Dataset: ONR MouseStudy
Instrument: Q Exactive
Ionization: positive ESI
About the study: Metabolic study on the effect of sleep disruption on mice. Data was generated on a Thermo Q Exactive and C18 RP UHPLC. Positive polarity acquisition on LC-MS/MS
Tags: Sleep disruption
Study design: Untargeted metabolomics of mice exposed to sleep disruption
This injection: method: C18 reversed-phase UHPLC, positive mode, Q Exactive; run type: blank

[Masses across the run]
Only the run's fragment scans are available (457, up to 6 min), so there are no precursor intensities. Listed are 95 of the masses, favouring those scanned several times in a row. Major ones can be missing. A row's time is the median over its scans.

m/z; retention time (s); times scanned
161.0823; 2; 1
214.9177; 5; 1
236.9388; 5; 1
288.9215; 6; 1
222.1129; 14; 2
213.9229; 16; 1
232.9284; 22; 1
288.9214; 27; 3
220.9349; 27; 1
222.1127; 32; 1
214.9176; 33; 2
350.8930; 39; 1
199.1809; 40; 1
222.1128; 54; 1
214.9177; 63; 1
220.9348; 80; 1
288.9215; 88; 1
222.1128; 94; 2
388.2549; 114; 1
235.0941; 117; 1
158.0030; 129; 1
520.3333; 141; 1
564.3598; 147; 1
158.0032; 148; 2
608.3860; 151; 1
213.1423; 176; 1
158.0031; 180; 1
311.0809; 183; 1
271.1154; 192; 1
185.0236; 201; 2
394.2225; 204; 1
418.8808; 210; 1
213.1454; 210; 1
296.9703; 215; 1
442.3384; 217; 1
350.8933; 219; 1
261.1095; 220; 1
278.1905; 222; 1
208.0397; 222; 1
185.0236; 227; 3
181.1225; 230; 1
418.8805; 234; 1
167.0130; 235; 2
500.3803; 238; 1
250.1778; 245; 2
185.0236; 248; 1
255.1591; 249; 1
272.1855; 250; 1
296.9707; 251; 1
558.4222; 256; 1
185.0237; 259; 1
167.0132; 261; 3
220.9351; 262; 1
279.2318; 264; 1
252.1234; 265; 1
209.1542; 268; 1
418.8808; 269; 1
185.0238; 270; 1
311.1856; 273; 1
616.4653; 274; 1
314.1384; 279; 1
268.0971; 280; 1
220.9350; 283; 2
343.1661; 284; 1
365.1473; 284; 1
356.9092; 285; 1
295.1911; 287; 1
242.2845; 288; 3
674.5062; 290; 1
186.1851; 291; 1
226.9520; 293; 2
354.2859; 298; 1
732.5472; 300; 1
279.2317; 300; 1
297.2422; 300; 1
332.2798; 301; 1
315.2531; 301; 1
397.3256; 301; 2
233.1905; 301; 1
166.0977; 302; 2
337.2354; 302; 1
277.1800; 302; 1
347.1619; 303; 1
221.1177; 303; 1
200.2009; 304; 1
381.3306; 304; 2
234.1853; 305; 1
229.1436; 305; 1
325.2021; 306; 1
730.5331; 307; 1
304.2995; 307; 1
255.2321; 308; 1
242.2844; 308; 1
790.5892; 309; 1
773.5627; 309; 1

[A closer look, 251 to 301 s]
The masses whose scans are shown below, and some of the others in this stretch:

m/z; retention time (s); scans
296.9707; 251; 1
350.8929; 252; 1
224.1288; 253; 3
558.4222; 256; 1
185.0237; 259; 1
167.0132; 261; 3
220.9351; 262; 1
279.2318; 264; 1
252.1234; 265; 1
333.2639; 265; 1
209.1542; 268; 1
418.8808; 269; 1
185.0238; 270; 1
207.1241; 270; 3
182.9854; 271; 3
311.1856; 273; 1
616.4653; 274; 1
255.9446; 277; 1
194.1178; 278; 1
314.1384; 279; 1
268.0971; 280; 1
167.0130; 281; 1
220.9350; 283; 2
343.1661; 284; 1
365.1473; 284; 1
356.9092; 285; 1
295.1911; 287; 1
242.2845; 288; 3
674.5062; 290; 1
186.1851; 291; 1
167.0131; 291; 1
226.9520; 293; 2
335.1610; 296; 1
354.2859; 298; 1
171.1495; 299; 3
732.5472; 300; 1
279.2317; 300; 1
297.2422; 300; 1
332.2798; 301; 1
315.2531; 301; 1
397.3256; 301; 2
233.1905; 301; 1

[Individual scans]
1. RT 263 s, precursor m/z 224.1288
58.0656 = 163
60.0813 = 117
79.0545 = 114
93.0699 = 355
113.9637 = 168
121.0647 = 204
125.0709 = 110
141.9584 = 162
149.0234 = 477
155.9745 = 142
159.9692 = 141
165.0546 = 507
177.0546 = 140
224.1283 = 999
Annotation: Ion formula probably C12H18NO3+.

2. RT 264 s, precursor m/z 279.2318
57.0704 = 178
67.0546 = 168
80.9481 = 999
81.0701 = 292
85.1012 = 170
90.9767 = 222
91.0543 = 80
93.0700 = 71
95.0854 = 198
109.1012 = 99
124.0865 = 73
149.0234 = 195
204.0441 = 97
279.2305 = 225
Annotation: Ion formula probably C18H31O2+.

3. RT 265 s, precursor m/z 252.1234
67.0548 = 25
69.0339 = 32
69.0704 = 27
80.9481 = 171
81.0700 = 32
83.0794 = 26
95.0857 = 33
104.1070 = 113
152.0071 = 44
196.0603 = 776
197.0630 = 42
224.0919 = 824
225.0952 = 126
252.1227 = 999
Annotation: [M+H]+ of C13H17NO4, probably CCOC(=O)c1cc(C(=O)OCC)c(C)nc1C.
Peak formulas, by exact mass:
  252.1227: C13H18NO4+ precursor
  224.0919: C11H14NO4+ loss of C2H4
  196.0603: C9H10NO4+ loss of C4H8
  104.1070: C5H14NO+
  95.0857: C7H11+
Candidates for C13H17NO4 [M+H]+, with the chance of each:
  0.74 CCOC(=O)c1cc(C(=O)OCC)c(C)nc1C
  0.26 not listed

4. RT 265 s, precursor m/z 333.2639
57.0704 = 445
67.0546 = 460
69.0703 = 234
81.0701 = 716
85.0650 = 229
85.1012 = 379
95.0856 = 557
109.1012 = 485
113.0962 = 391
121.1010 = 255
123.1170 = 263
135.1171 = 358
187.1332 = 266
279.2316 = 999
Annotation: Ion C18H37O5+, likely [M+H]+ of C18H36O5; structure open.
Peak formulas, by exact mass:
  279.2316: C18H31O2+ loss of 3 H2O
  187.1332: C10H19O3+
  135.1171: C10H15+
  123.1170: C9H15+
  121.1010: C9H13+
  113.0962: C7H13O+
  109.1012: C8H13+
  95.0856: C7H11+
  85.1012: C6H13+
  85.0650: C5H9O+
  81.0701: C6H9+
  69.0703: C5H9+
  67.0546: C5H7+
  57.0704: C4H9+
Candidates for C18H36O5 [M+H]+, with the chance of each:
  0.09 9,11,12-trihydroxyoctadecanoic acid, CCCCCCC(O)C(O)CC(O)CCCCCCCC(=O)O
  0.06 10,11,12-trihydroxyoctadecanoic acid, CCCCCCC(O)C(O)C(O)CCCCCCCCC(=O)O
  0.05 9,10,12-trihydroxyoctadecanoic acid, CCCCCCC(O)CC(O)C(O)CCCCCCCC(=O)O
  0.80 not listed

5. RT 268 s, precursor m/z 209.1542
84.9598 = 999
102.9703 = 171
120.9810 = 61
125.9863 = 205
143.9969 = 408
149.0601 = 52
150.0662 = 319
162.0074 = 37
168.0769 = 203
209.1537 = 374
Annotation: Ion formula probably C13H21O2+. The call may need more than this one scan. Some main peaks are unassigned, so the spectrum may be mixed.

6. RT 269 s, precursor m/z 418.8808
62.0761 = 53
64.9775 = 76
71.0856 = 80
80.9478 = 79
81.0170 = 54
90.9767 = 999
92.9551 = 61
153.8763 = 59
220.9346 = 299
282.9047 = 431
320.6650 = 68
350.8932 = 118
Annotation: Likely inorganic or metal-containing ion.

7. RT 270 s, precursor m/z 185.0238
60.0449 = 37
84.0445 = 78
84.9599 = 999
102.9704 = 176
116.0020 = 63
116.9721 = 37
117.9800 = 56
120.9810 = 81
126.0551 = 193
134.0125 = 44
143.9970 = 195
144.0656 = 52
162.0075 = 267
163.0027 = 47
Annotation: Probably not a sample metabolite as such: calcium adduct ion, CaC5H9N2O3+.

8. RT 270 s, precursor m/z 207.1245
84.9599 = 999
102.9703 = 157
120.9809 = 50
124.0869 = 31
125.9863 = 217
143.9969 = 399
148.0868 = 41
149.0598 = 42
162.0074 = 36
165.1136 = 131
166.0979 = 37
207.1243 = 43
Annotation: Ion formula probably C10H15N4O+. The call may need more than this one scan. Some main peaks are unassigned, so the spectrum may be mixed.

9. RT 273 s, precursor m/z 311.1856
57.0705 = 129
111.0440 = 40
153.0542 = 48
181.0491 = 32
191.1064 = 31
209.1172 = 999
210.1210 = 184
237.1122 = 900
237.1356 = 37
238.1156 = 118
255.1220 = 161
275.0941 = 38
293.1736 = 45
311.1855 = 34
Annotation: Ion C17H27O5+, likely [M+H]+ of C17H26O5; structure open.
Peak formulas, by exact mass:
  311.1855: C17H27O5+ precursor
  293.1736: C17H25O4+ loss of H2O
  255.1220: C13H19O5+ loss of C4H8
  237.1122: C13H17O4+ loss of C4H10O
  209.1172: C12H17O3+
  153.0542: C8H9O3+
  57.0705: C4H9+

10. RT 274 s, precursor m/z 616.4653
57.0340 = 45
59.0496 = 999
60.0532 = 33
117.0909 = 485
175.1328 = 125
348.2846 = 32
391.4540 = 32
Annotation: [M+NH4]+ of C30H62O11, probably PPG (10), CC(O)COC(C)COC(C)COC(C)COC(C)COC(C)COC(C)COC(C)COC(C)COC(C)CO.
Peak formulas, by exact mass:
  175.1328: C9H19O3+
  117.0909: C6H13O2+
  59.0496: C3H7O+
  57.0340: C3H5O+
Candidates for C30H62O11 [M+NH4]+, with the chance of each:
  0.80 PPG (10), CC(O)COC(C)COC(C)COC(C)COC(C)COC(C)COC(C)COC(C)COC(C)COC(C)CO
  0.06 CC(O)COC(C)COC(C)COC(C)COC(C)COCC(C)OCC(C)OCC(C)OCC(C)OCC(C)O
  0.14 not listed

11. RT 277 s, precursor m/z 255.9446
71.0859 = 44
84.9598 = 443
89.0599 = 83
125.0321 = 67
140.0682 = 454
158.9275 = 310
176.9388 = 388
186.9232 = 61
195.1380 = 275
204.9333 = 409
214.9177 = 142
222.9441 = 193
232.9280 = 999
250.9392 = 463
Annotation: Likely inorganic or metal-containing ion.

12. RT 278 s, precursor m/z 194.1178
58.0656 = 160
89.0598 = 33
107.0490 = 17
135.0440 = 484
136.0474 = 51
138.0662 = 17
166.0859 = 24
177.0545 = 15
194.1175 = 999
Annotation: [M]+ of C11H16NO2; best candidate, uncertain: (4-carboxyphenyl)methyl-trimethylazanium, C[N+](C)(C)Cc1ccc(C(=O)O)cc1.
Peak formulas, by exact mass:
  194.1175: C11H16NO2+ precursor
  166.0859: C9H12NO2+ loss of C2H4
  135.0440: C8H7O2+ loss of C3H9N
  58.0656: C3H8N+
Candidates for C11H16NO2 [M]+, with the chance of each:
  0.56 (4-carboxyphenyl)methyl-trimethylazanium, C[N+](C)(C)Cc1ccc(C(=O)O)cc1
  0.06 (3-carboxyphenyl)methyl-trimethylazanium, C[N+](C)(C)Cc1cccc(C(=O)O)c1
  0.38 not listed

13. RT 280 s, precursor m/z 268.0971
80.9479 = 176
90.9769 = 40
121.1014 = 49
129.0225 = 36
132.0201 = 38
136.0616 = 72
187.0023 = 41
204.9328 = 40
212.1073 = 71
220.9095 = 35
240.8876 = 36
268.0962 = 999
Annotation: Ion formula probably C16H14NO3+. This scan alone may not settle the call.

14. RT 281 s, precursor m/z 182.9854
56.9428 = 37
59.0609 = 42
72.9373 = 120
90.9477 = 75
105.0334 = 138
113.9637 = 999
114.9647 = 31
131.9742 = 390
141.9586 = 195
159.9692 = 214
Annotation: Likely inorganic or metal-containing ion.

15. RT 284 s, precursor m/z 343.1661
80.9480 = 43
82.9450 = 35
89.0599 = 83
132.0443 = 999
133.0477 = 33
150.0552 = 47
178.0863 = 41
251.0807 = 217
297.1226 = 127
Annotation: Tentatively CCOC(=O)Nc1ccccc1Cc1ccccc1NC(=O)OCC or a related isomer (C19H22N2O4, [M+H]+).
Peak formulas, by exact mass:
  297.1226: C17H17N2O3+ loss of C2H6O
  178.0863: C10H12NO2+
  150.0552: C8H8NO2+
  132.0443: C8H6NO+
Candidates for C19H22N2O4 [M+H]+, with the chance of each:
  0.32 CCOC(=O)Nc1ccccc1Cc1ccccc1NC(=O)OCC
  0.26 CCOC(=O)Nc1ccc(Cc2ccc(NC(=O)OCC)cc2)cc1
  0.06 CCOC(=O)Nc1ccc(Cc2ccccc2NC(=O)OCC)cc1
  0.36 not listed

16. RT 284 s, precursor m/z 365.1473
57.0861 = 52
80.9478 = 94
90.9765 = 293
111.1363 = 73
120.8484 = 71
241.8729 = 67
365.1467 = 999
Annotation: Appears at about the same time as scan 15, and together they fit one molecule, C19H22N2O4, as [M+H]+ there and [M+Na]+ here. That would make the ion C19H22N2NaO4+.

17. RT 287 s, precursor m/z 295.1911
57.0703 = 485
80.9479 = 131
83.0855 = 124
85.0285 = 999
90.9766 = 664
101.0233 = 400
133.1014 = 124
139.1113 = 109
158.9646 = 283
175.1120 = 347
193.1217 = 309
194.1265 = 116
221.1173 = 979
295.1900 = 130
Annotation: Ion C17H27O4+, likely [M+H]+ of C17H26O4; structure open.
Peak formulas, by exact mass:
  295.1900: C17H27O4+ precursor
  221.1173: C13H17O3+ loss of C4H10O
  193.1217: C12H17O2+
  175.1120: C12H15O+
  139.1113: C9H15O+
  133.1014: C10H13+
  101.0233: C4H5O3+
  85.0285: C4H5O2+
  83.0855: C6H11+
  57.0703: C4H9+

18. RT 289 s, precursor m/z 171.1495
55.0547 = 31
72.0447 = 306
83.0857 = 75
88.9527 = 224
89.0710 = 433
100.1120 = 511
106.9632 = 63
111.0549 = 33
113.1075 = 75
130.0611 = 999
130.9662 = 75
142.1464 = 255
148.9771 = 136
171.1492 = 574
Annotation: Ion C9H19N2O+, likely [M+H]+ of C9H18N2O; structure open.
Peak formulas, by exact mass:
  171.1492: C9H19N2O+ precursor
  113.1075: C6H13N2+ loss of C3H6O
  100.1120: C6H14N+ loss of C3H5NO
  89.0710: C3H9N2O+ loss of C6H10
  83.0857: C6H11+ loss of C3H8N2O
  72.0447: C3H6NO+ loss of C6H13N

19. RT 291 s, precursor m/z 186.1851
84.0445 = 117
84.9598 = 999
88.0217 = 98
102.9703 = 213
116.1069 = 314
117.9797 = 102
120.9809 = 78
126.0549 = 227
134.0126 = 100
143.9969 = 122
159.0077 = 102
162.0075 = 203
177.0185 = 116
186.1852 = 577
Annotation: Ion C11H24NO+, likely [M+H]+ of C11H23NO; structure open. Some main peaks are unassigned, so the spectrum may be mixed.

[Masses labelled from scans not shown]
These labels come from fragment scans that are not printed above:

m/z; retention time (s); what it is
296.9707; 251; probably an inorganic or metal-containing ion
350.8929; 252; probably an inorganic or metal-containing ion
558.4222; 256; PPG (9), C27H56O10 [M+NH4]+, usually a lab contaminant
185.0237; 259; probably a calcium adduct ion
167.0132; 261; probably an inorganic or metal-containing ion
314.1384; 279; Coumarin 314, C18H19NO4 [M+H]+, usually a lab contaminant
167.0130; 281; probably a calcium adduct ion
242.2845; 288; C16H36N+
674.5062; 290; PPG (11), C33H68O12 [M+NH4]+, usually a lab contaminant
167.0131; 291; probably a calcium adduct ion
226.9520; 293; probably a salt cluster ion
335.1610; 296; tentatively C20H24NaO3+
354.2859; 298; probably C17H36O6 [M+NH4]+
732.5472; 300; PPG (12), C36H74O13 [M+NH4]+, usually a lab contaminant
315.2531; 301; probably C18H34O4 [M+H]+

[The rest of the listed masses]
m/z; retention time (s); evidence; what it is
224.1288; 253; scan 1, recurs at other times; tentatively C12H18NO3+ (perhaps background, or a peak's tail)
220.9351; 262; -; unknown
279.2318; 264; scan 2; tentatively C18H31O2+
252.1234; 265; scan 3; likely CCOC(=O)c1cc(C(=O)OCC)c(C)nc1C, C13H17NO4 [M+H]+
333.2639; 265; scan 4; probably C18H36O5 [M+H]+
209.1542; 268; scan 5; tentatively C13H21O2+ (the spectrum may be mixed)
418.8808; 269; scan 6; probably an inorganic or metal-containing ion
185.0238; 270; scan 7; probably a calcium adduct ion
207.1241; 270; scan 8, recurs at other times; tentatively C10H15N4O+ (the spectrum may be mixed) (perhaps background, or a peak's tail)
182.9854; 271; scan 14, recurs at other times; probably an inorganic or metal-containing ion (perhaps background, or a peak's tail)
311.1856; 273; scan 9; probably C17H26O5 [M+H]+
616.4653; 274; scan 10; likely PPG (10), C30H62O11 [M+NH4]+, usually a lab contaminant
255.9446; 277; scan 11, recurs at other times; probably an inorganic or metal-containing ion (perhaps background, or a peak's tail)
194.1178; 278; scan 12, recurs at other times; tentatively (4-carboxyphenyl)methyl-trimethylazanium, C11H16NO2 [M]+, usually a lab contaminant (perhaps background, or a peak's tail)
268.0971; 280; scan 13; tentatively C16H14NO3+
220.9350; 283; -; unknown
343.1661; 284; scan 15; tentatively CCOC(=O)Nc1ccccc1Cc1ccccc1NC(=O)OCC or an isomer, C19H22N2O4 [M+H]+, usually a lab contaminant
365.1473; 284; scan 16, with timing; probably [M+Na]+ of the molecule that gives 343.1661 (tentatively CCOC(=O)Nc1ccccc1Cc1ccccc1NC(=O)OCC or an isomer), usually a lab contaminant
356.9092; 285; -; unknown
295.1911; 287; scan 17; probably C17H26O4 [M+H]+
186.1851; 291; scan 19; probably C11H23NO [M+H]+ (the spectrum may be mixed)
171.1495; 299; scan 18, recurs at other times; probably C9H18N2O [M+H]+ (perhaps background, or a peak's tail)
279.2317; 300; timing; probably [M+H-2H2O]+ of the molecule that gives 315.2531 (C18H34O4)
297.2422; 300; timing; probably [M+H-H2O]+ of the molecule that gives 315.2531 (C18H34O4)
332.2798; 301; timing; probably [M+NH4]+ of the molecule that gives 315.2531 (C18H34O4)
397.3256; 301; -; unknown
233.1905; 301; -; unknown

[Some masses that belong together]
- At 284 s, 2 masses probably come from one molecule, tentatively CCOC(=O)Nc1ccccc1Cc1ccccc1NC(=O)OCC or an isomer (C19H22N2O4), usually a lab contaminant: 343.1661 [M+H]+ and 365.1473 [M+Na]+.
- At 301 s, 4 masses probably come from one molecule, C18H34O4: 315.2531 [M+H]+, 332.2798 [M+NH4]+, 297.2422 [M+H-H2O]+ and 279.2317 [M+H-2H2O]+.